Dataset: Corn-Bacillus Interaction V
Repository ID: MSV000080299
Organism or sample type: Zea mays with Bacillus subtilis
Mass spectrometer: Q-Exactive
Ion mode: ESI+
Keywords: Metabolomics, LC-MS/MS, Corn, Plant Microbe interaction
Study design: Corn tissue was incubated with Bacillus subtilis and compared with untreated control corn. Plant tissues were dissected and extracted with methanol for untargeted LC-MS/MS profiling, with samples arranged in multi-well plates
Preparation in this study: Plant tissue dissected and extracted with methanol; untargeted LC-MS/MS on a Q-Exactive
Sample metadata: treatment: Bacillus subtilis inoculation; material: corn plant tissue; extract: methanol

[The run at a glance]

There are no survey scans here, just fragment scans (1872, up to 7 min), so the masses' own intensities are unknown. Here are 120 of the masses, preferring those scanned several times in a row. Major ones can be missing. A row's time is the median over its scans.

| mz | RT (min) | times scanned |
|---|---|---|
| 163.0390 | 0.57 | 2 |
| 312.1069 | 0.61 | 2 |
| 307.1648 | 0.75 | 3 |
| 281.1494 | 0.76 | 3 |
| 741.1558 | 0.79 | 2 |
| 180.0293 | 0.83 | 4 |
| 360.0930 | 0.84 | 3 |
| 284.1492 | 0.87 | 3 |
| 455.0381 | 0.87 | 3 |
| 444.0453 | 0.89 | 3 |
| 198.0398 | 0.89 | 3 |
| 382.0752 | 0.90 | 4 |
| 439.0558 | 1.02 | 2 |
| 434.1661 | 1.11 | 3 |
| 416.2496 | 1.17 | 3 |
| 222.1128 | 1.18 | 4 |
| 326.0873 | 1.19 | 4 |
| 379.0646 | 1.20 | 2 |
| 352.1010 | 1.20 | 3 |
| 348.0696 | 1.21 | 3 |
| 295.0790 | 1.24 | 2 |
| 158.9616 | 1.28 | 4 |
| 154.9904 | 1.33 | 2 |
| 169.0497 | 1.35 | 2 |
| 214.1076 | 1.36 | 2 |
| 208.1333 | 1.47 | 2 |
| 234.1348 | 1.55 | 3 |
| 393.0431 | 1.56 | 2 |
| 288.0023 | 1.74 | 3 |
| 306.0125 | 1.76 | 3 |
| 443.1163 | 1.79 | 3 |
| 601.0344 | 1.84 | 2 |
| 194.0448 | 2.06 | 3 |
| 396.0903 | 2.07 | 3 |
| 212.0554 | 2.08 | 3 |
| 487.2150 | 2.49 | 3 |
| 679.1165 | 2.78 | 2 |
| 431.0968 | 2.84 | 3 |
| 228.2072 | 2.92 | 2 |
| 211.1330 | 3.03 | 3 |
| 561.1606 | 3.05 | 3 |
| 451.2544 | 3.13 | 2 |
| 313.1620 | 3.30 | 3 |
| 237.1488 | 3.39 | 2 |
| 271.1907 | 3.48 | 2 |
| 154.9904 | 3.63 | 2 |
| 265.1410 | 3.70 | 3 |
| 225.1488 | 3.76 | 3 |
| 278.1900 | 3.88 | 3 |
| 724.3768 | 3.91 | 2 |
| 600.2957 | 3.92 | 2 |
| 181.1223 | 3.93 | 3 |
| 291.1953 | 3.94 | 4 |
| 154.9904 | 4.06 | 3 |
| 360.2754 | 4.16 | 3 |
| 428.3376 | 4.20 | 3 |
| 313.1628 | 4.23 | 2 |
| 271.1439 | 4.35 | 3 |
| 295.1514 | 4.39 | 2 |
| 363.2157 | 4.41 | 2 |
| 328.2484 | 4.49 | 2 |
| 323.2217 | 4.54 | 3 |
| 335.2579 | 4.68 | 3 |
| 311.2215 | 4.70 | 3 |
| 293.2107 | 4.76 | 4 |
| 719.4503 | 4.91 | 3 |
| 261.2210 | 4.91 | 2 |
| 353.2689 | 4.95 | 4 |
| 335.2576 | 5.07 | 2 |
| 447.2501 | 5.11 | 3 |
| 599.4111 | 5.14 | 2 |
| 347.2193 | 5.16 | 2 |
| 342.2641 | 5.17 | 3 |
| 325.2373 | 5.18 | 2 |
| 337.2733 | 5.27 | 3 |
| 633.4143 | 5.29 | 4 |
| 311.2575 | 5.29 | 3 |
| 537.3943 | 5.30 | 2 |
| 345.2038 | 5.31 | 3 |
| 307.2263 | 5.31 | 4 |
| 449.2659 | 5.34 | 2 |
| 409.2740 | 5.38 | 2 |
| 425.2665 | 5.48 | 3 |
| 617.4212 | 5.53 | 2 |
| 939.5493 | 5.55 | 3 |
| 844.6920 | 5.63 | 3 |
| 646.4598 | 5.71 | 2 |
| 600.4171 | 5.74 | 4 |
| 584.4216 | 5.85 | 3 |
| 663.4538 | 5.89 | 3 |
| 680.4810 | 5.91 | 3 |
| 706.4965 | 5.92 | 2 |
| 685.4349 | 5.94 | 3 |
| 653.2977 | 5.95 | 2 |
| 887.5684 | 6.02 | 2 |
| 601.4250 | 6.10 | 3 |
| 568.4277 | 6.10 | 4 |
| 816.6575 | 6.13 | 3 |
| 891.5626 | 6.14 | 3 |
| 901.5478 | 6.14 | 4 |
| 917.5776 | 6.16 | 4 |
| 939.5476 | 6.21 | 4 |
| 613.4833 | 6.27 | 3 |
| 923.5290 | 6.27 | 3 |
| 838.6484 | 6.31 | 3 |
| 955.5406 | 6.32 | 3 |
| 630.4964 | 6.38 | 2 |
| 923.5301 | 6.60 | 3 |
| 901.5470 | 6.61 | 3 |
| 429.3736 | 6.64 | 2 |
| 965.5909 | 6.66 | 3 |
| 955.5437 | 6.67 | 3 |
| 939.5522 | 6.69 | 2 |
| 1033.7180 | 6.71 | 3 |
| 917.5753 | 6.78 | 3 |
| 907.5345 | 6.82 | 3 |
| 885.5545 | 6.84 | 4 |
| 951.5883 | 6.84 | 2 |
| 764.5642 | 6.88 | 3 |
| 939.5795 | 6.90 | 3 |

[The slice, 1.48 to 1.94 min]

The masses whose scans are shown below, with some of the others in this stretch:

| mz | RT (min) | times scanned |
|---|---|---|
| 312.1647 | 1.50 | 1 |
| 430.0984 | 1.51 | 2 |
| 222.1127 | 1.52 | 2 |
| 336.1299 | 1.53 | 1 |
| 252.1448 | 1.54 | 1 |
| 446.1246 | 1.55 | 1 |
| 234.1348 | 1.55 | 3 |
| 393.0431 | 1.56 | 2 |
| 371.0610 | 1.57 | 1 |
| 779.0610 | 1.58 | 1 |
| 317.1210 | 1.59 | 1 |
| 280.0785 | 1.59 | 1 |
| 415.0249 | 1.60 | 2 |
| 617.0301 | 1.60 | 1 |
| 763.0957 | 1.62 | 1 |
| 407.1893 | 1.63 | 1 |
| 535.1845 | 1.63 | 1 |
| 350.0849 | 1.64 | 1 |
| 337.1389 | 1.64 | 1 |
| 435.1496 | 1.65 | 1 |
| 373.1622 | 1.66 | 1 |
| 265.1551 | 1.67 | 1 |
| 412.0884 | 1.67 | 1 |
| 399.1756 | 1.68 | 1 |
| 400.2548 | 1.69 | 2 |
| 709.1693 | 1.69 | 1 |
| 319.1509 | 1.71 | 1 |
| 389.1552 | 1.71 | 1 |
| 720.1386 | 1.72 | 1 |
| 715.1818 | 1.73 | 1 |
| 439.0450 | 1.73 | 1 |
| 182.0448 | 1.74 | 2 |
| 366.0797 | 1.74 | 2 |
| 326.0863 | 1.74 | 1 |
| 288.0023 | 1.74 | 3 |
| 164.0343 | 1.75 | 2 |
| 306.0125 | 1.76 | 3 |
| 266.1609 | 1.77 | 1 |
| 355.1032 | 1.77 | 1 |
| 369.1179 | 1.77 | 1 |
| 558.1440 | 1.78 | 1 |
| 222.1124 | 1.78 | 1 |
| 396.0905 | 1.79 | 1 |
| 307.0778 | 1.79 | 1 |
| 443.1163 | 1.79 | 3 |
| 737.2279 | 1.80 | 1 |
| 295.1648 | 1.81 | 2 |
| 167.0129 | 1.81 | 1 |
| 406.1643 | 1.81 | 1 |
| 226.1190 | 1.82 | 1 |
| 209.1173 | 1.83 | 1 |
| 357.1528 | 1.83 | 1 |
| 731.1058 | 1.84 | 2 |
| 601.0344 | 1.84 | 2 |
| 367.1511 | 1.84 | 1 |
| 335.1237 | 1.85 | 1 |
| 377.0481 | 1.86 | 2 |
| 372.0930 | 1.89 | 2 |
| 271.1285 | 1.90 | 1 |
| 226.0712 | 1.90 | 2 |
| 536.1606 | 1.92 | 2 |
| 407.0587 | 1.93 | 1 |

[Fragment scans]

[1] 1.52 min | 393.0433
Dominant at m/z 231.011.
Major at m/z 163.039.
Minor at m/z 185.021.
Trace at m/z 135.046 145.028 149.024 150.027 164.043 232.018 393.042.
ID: [M+Na]+ of C15H14O11; best candidate, uncertain: 2-O-Caffeoylhydroxycitric acid, O=C(O)CC(O)(C(=O)O)C(OC(=O)C=Cc1ccc(O)c(O)c1)C(=O)O. Estimated probability 0.59.
Possible structures for C15H14O11 [M+Na]+ (probability): 2-O-Caffeoylhydroxycitric acid, O=C(O)CC(O)(C(=O)O)C(OC(=O)C=Cc1ccc(O)c(O)c1)C(=O)O, p=0.59 | none of these, p=0.41
Peak formulas, by exact mass: 145.028 C9H5O2+ | 149.024 C8H5O3+ | 163.039 C9H7O3+ | 185.021 C9H6NaO3+ | 231.011 C6H8NaO8+ | 393.042 C15H14NaO11+ precursor

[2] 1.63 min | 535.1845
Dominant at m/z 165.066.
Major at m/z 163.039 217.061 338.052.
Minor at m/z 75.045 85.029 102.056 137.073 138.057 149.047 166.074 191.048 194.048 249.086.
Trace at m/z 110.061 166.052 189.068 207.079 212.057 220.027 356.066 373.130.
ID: By mass alone: 85.029 C4H5O2+, 75.045 C3H7O2+.

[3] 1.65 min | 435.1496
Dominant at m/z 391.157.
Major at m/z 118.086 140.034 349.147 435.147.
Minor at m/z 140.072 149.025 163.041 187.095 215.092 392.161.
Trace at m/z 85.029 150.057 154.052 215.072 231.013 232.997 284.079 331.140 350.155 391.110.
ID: By mass alone: 140.034 C6H6NO3+, 118.086 C5H12NO2+.

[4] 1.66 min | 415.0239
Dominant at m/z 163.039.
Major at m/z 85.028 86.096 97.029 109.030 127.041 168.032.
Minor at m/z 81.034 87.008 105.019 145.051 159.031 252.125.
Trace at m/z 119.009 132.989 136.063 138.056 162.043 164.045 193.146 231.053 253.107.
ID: Elutes with scan 1, and together they fit one molecule, C15H14O11, as [M+Na]+ there and [M+2Na-H]+ here. From this scan alone: By mass alone: 97.029 C5H5O2+, 87.008 C3H3O3+, 86.096 C5H12N+, 85.028 C4H5O2+, 81.034 C5H5O+. Commonly read as 86.096 (leucine or isoleucine immonium), though other structures fit.

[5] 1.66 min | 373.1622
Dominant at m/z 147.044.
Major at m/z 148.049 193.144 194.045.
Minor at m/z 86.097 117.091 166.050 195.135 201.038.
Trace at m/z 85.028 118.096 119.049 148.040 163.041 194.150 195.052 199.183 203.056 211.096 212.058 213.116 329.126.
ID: By mass alone: 86.097 C5H12N+, 85.028 C4H5O2+.

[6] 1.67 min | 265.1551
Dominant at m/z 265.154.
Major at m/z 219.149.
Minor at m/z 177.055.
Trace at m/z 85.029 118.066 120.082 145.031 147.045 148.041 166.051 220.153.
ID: Likely Feruloylputrescine, COc1cc(C=CC(=O)NCCCCN)ccc1O (C14H20N2O3, [M+H]+). Estimated probability 0.75. Class: Cinnamic acids and derivatives.
Possible structures for C14H20N2O3 [M+H]+ (probability): Feruloylputrescine, COc1cc(C=CC(=O)NCCCCN)ccc1O, p=0.75 | none of these, p=0.25
Peak formulas, by exact mass: 177.055 C10H9O3+ feruloyl acylium | 219.149 C13H19N2O+ | 265.154 C14H21N2O3+ precursor

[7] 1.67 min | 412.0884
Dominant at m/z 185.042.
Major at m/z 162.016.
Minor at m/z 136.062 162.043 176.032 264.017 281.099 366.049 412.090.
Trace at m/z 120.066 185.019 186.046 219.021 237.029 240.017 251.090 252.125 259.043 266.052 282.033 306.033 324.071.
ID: Formula candidates: C14H20N3NaO8P+, score 0.62. The first would be C14H20N3O8P as [M+Na]+. If C14H20N3NaO8P+: assigned ions: 185.042 C6H10NaO5+, 120.066 C4H10NO3+.

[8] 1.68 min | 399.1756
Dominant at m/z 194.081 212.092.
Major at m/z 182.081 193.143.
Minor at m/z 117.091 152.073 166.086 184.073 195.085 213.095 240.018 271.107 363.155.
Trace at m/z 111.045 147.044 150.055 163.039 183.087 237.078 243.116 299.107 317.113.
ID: Ion formula probably C18H27N2O8+. Estimated probability 0.84.
Peak formulas, by exact mass: 117.091 C6H13O2+ | 147.044 C9H7O2+ | 150.055 C8H8NO2+ | 163.039 C9H7O3+ | 166.086 C9H12NO2+ | 182.081 C9H12NO3+ | 193.143 C9H21O4+ | 194.081 C10H12NO3+ | 212.092 C10H14NO4+ | 271.107 C15H15N2O3+ | 317.113 C16H17N2O5+ | 363.155 C18H23N2O6+

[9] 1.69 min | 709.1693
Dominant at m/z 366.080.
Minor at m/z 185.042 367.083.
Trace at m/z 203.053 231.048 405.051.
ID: Ion formula probably C28H34N2NaO18+. Estimated probability 0.80.
Peak formulas, by exact mass: 185.042 C6H10NaO5+ | 366.080 C14H17NNaO9+

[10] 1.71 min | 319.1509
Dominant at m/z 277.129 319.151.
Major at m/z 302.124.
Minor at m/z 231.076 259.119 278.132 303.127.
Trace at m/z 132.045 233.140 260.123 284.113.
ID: Ion formula probably C14H19N6O3+. Estimated probability 0.77.
Peak formulas, by exact mass: 231.076 C12H11N2O3+ | 233.140 C12H17N4O+ | 259.119 C13H15N4O2+ | 277.129 C13H17N4O3+ | 284.113 C14H14N5O2+ | 302.124 C14H16N5O3+ | 319.151 C14H19N6O3+ precursor

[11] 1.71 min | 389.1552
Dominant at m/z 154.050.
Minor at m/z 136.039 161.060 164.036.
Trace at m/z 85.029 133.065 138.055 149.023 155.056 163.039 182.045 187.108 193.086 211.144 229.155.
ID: Formula candidates: C16H25N2O9+, score 0.48.

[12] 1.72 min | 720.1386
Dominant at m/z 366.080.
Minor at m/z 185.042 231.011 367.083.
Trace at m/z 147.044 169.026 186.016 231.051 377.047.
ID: Formula candidates: C29H31NNaO19+, score 0.25.

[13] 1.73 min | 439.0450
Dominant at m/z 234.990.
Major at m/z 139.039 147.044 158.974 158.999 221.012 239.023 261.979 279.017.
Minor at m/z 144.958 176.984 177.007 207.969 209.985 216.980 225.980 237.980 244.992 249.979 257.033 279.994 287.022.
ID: Likely inorganic or metal-containing ion. Estimated probability 0.80.

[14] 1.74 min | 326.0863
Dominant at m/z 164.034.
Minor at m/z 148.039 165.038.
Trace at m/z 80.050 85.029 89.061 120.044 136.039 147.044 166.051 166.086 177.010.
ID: Ion C14H16NO8+, likely [M+H]+ of C14H15NO8; structure open. Estimated probability 0.87.
Possible structures (probability): DIBOA + O-Hex, O=C1C(OC2OC(CO)C(O)C(O)C2O)Oc2ccccc2N1O as [M+H-H2O]+, p=0.19 | O=C1C(O)Oc2ccccc2N1OC1OC(CO)C(O)C(O)C1O as [M+H-H2O]+, p=0.08 | O=C1Nc2ccc(OC3OC(CO)C(O)C(O)C3O)cc2C1=O as [M+H]+ (in silico), p=0.03 | none of these, p=0.70
Peak formulas, by exact mass: 80.050 C5H6N+ | 120.044 C7H6NO+ | 136.039 C7H6NO2+ | 147.044 C9H7O2+ | 148.039 C8H6NO2+ | 164.034 C8H6NO3+ | 166.051 C8H8NO3+ | 166.086 C9H12NO2+

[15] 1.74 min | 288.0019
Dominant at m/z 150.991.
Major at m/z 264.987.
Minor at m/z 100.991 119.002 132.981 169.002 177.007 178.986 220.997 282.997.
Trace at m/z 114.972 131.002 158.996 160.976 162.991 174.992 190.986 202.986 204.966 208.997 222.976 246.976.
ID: Reads as calcium adduct ion (CaC9H9N2O5Na+). Estimated probability 0.73.

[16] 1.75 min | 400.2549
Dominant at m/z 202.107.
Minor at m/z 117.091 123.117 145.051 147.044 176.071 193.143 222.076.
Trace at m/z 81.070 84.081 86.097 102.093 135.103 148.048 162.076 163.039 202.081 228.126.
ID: By mass alone: 123.117 C9H15+, 117.091 C6H13O2+, 81.070 C6H9+. Formula candidates: C17H38NO9+, score 0.25.

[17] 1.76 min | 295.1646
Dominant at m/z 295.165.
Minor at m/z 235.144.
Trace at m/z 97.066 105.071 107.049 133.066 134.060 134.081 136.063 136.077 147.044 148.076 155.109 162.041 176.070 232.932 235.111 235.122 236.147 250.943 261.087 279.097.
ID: Tentatively H-Tyr-Leu-OH, CC(C)CC(NC(=O)C(N)Cc1ccc(O)cc1)C(=O)O or a related isomer (C15H22N2O4, [M+H]+). Estimated probability 0.61. Class: Carboxylic acids and derivatives. This scan alone may not settle the call.
Possible structures for C15H22N2O4 [M+H]+ (probability): H-Tyr-Leu-OH, CC(C)CC(NC(=O)C(N)Cc1ccc(O)cc1)C(=O)O, p=0.05 | H-Tyr-Ile-OH, CCC(C)C(NC(=O)C(N)Cc1ccc(O)cc1)C(=O)O, p=0.05 | CCCCC(NC(=O)C(N)Cc1ccc(O)cc1)C(=O)O, p=0.03 | none of these, p=0.87
Peak formulas, by exact mass: 107.049 C7H7O+ | 134.060 C8H8NO+ | 134.081 C5H12NO3+ | 136.063 C7H8N2O+• | 147.044 C9H7O2+ | 148.076 C9H10NO+ | 176.070 C10H10NO2+ | 235.144 C13H19N2O2+ | 295.165 C15H23N2O4+ precursor

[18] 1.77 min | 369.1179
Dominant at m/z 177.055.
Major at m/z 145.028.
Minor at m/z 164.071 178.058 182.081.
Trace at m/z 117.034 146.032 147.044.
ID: [M+H]+ of C17H20O9; best candidate, uncertain: 3-O-Feruloylquinic acid, COc1cc(C=CC(=O)OC2CC(O)(C(=O)O)CC(O)C2O)ccc1O. Estimated probability 0.66. Class: Organooxygen compounds.
Possible structures for C17H20O9 [M+H]+ (probability): 3-O-Feruloylquinic acid, COc1cc(C=CC(=O)OC2CC(O)(C(=O)O)CC(O)C2O)ccc1O, p=0.66 | COc1ccc(C=CC(=O)OC2CC(O)(C(=O)O)CC(O)C2O)cc1O, p=0.08 | 4-Feruloylquinic acid, COc1cc(C=CC(=O)OC2C(O)CC(O)(C(=O)O)CC2O)ccc1O, p=0.04 | none of these, p=0.22
Peak formulas, by exact mass: 145.028 C9H5O2+ | 147.044 C9H7O2+ | 177.055 C10H9O3+

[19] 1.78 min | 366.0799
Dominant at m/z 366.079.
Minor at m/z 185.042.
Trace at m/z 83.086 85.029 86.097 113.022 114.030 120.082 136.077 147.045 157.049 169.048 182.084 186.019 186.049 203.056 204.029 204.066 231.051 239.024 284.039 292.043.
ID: Tentatively DIBOA + O-Hex, O=C1C(OC2OC(CO)C(O)C(O)C2O)Oc2ccccc2N1O or a related isomer (C14H17NO9, [M+Na]+). Estimated probability 0.53.
Possible structures for C14H17NO9 [M+Na]+ (probability): DIBOA + O-Hex, O=C1C(OC2OC(CO)C(O)C(O)C2O)Oc2ccccc2N1O, p=0.26 | O=C1C(O)Oc2ccccc2N1OC1OC(CO)C(O)C(O)C1O, p=0.05 | O=C1C(OC2OC(CO)C(O)C(O)C2O)c2ccccc2ON1O, p=0.04 | O=C1C(OC2C(CO)OC(O)C(O)C2O)Oc2ccccc2N1O, p=0.04 | none of these, p=0.61
Peak formulas, by exact mass: 83.086 C6H11+ | 85.029 C4H5O2+ | 86.097 C5H12N+ | 113.022 C3H6NaO3+ | 157.049 C7H9O4+ | 185.042 C6H10NaO5+ | 203.056 C8H11O6+ | 204.029 C10H6NO4+ | 204.066 C11H10NO3+ | 231.051 C9H11O7+ | 366.079 C14H17NNaO9+ precursor

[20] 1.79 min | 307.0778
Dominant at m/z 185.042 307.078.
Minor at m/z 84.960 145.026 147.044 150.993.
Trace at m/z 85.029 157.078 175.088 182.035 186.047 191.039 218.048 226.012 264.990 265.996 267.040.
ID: Ion C13H16NaO7+, likely [M+Na]+ of C13H16O7; structure open. Estimated probability 0.89. Class: Organooxygen compounds.
Possible structures for C13H16O7 [M+Na]+ (probability): Benzoyl-beta-D-glucoside, O=C(OC1OC(CO)C(O)C(O)C1O)c1ccccc1, p=0.28 | Helicin, O=Cc1ccccc1OC1OC(CO)C(O)C(O)C1O, p=0.21 | Helicid, O=Cc1ccc(OC2OC(CO)C(O)C(O)C2O)cc1, p=0.04 | none of these, p=0.47
Peak formulas, by exact mass: 145.026 C7H6NaO2+ | 147.044 C9H7O2+ | 185.042 C6H10NaO5+ | 307.078 C13H16NaO7+ precursor

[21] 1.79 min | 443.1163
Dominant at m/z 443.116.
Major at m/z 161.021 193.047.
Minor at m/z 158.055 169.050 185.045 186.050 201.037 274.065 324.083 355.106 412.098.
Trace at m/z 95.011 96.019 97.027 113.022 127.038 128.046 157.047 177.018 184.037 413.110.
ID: Ion C17H24NaO12+, likely [M+Na]+ of C17H24O12; structure open. Estimated probability 0.81.
Peak formulas, by exact mass: 95.011 C3H4NaO2+ | 97.027 C5H5O2+ | 127.038 C6H7O3+ | 157.047 C5H10NaO4+ | 161.021 C7H6NaO3+ | 169.050 C8H9O4+ | 177.018 C9H5O4+ | 184.037 C8H8O5+• | 185.045 C8H9O5+ | 193.047 C8H10NaO4+ | 201.037 C6H10NaO6+ | 412.098 C16H21NaO11+• | 443.116 C17H24NaO12+ precursor

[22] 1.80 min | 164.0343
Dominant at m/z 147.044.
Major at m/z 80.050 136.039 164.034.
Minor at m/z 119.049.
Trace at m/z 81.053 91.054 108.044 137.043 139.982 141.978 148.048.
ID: Ion formula probably C8H6NO3+.

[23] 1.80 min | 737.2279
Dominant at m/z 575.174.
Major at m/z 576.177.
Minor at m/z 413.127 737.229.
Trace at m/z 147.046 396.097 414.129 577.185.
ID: Ion C32H42NaO18+, likely [M+Na]+ of C32H42O18; structure open. Estimated probability 0.80.
Peak formulas, by exact mass: 575.174 C26H32NaO13+ | 737.229 C32H42NaO18+ precursor

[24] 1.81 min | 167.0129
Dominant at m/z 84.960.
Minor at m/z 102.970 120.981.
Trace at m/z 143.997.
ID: Reads as calcium adduct ion (CaC5H7N2O2+). Estimated probability 0.89.

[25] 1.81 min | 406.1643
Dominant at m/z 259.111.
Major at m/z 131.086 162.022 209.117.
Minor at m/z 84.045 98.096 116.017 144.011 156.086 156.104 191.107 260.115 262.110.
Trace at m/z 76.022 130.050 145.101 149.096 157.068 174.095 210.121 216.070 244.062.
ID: Ion C16H28N3O7S+, likely [M+H]+ of C16H27N3O7S; structure open. Estimated probability 0.87. Class: Carboxylic acids and derivatives. This scan alone may not settle the call.
Possible structures for C16H27N3O7S [M+H]+ (probability): CCCC(CC=O)SCC(NC(=O)CCC(N)C(=O)O)C(=O)NCC(=O)O, p=0.30 | none of these, p=0.70
Peak formulas, by exact mass: 76.022 C2H6NS+ | 84.045 C4H6NO+ | 98.096 C6H12N+ | 116.017 C4H6NOS+ | 130.050 C5H8NO3+ | 131.086 C10H11+ | 144.011 C5H6NO2S+ | 145.101 C11H13+ | 149.096 C10H13O+ | 157.068 C8H13OS+ | 162.022 C5H8NO3S+ | 174.095 C8H16NOS+ | 191.107 C12H15O2+ | 209.117 C12H17O3+ | 216.070 C9H14NO3S+ | 259.111 C11H19N2O3S+ | 262.110 C11H20NO4S+

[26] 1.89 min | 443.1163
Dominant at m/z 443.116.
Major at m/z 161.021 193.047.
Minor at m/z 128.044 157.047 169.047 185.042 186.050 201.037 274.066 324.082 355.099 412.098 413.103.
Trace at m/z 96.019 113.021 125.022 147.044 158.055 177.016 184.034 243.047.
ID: Ion C17H24NaO12+, likely [M+Na]+ of C17H24O12; structure open. Estimated probability 0.81.
Peak formulas, by exact mass: 113.021 C3H6NaO3+ | 125.022 C6H5O3+ | 147.044 C9H7O2+ | 157.047 C5H10NaO4+ | 161.021 C7H6NaO3+ | 169.047 C6H10NaO4+ | 177.016 C7H6NaO4+ | 185.042 C6H10NaO5+ | 193.047 C8H10NaO4+ | 201.037 C6H10NaO6+ | 243.047 C8H12NaO7+ | 324.082 C13H17NaO8+• | 355.099 C14H20NaO9+ | 412.098 C16H21NaO11+• | 443.116 C17H24NaO12+ precursor

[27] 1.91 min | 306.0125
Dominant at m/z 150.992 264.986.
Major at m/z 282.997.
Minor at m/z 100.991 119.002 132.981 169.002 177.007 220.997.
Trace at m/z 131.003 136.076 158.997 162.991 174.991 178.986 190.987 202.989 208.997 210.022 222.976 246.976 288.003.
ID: Reads as iron adduct ion (FeC6H15N2O7Na+). Estimated probability 0.83.

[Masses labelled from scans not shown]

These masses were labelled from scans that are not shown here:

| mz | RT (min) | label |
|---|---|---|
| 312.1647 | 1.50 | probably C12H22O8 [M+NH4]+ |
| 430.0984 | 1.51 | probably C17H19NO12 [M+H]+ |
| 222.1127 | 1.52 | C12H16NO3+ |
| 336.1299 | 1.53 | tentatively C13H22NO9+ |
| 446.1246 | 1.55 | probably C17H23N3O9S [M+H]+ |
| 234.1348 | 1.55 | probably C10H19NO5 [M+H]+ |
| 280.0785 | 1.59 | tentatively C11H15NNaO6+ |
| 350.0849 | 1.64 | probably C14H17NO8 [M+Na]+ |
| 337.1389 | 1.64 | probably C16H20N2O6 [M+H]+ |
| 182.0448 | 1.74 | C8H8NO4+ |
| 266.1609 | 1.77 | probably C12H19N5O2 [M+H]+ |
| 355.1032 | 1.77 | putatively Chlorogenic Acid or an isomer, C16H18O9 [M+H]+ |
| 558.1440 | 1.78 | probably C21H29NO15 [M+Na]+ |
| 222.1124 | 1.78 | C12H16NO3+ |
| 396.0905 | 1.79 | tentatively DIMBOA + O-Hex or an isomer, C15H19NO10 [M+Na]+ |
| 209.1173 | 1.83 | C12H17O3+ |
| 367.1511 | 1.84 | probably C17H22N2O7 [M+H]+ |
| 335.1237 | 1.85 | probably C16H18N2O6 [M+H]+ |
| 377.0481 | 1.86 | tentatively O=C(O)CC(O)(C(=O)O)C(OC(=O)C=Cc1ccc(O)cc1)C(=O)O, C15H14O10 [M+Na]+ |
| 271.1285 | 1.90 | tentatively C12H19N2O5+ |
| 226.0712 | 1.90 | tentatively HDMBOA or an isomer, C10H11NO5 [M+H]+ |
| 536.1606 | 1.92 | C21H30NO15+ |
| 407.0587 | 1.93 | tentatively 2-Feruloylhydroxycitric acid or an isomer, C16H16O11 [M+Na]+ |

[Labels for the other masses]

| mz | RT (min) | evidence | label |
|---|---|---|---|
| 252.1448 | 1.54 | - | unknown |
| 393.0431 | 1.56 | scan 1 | tentatively 2-O-Caffeoylhydroxycitric acid, C15H14O11 [M+Na]+ |
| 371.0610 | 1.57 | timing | probably [M+H]+ of the molecule that gives 393.0431 (tentatively 2-O-Caffeoylhydroxycitric acid) |
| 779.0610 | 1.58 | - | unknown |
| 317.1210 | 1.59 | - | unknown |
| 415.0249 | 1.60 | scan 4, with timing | probably [M+2Na-H]+ of the molecule that gives 393.0431 (tentatively 2-O-Caffeoylhydroxycitric acid) |
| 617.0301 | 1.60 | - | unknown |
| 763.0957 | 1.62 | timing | probably [2M+Na]+ of the molecule that gives 393.0431 (tentatively 2-O-Caffeoylhydroxycitric acid) |
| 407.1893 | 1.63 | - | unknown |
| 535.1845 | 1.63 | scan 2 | unknown |
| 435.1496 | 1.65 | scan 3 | unknown |
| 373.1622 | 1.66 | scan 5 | unknown |
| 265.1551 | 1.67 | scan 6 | likely Feruloylputrescine, C14H20N2O3 [M+H]+ |
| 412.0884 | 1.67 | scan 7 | unknown |
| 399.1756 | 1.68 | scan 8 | tentatively C18H27N2O8+ |
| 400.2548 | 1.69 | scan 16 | unknown |
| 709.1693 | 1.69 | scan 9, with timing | probably [2M+Na]+ of the molecule that gives 366.0797 (tentatively DIBOA + O-Hex or an isomer) |
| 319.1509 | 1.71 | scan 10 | tentatively C14H19N6O3+ |
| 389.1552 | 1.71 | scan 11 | unknown |
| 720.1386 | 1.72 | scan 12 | unknown |
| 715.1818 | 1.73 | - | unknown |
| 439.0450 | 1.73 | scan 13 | probably an inorganic or metal-containing ion |
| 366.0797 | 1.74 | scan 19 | tentatively DIBOA + O-Hex or an isomer, C14H17NO9 [M+Na]+ |
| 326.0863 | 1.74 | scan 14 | probably C14H15NO8 [M+H]+ |
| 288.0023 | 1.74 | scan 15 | probably a calcium adduct ion |
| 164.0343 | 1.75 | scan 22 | tentatively C8H6NO3+ |
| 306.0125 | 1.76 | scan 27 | probably an iron adduct ion |
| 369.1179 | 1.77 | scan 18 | tentatively 3-O-Feruloylquinic acid, C17H20O9 [M+H]+ |
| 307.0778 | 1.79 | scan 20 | probably C13H16O7 [M+Na]+ |
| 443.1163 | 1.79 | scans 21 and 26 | probably C17H24O12 [M+Na]+ |
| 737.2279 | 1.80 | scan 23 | probably C32H42O18 [M+Na]+ |
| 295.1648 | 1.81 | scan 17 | tentatively H-Tyr-Leu-OH or an isomer, C15H22N2O4 [M+H]+ |
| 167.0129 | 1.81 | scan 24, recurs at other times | probably a calcium adduct ion (perhaps background, or a peak's tail) |
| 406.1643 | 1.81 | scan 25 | probably C16H27N3O7S [M+H]+ |
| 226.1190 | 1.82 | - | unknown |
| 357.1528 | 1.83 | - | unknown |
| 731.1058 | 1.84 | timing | probably [2M+Na]+ of the molecule that gives 377.0481 (C15H14O10) |
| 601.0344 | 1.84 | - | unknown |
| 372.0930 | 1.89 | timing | probably [M+NH4]+ of the molecule that gives 377.0481 (C15H14O10) |

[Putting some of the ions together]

- At 1.56 min, 4 masses probably come from one molecule, tentatively 2-O-Caffeoylhydroxycitric acid (C15H14O11): 393.0431 [M+Na]+, 371.0610 [M+H]+, 415.0249 [M+2Na-H]+ and 763.0957 [2M+Na]+.
- At 1.74 min, 2 masses probably come from one molecule, tentatively DIBOA + O-Hex or an isomer (C14H17NO9): 366.0797 [M+Na]+ and 709.1693 [2M+Na]+.
- At 1.86 min, 3 masses probably come from one molecule, tentatively O=C(O)CC(O)(C(=O)O)C(OC(=O)C=Cc1ccc(O)cc1)C(=O)O (C15H14O10): 377.0481 [M+Na]+, 372.0930 [M+NH4]+ and 731.1058 [2M+Na]+.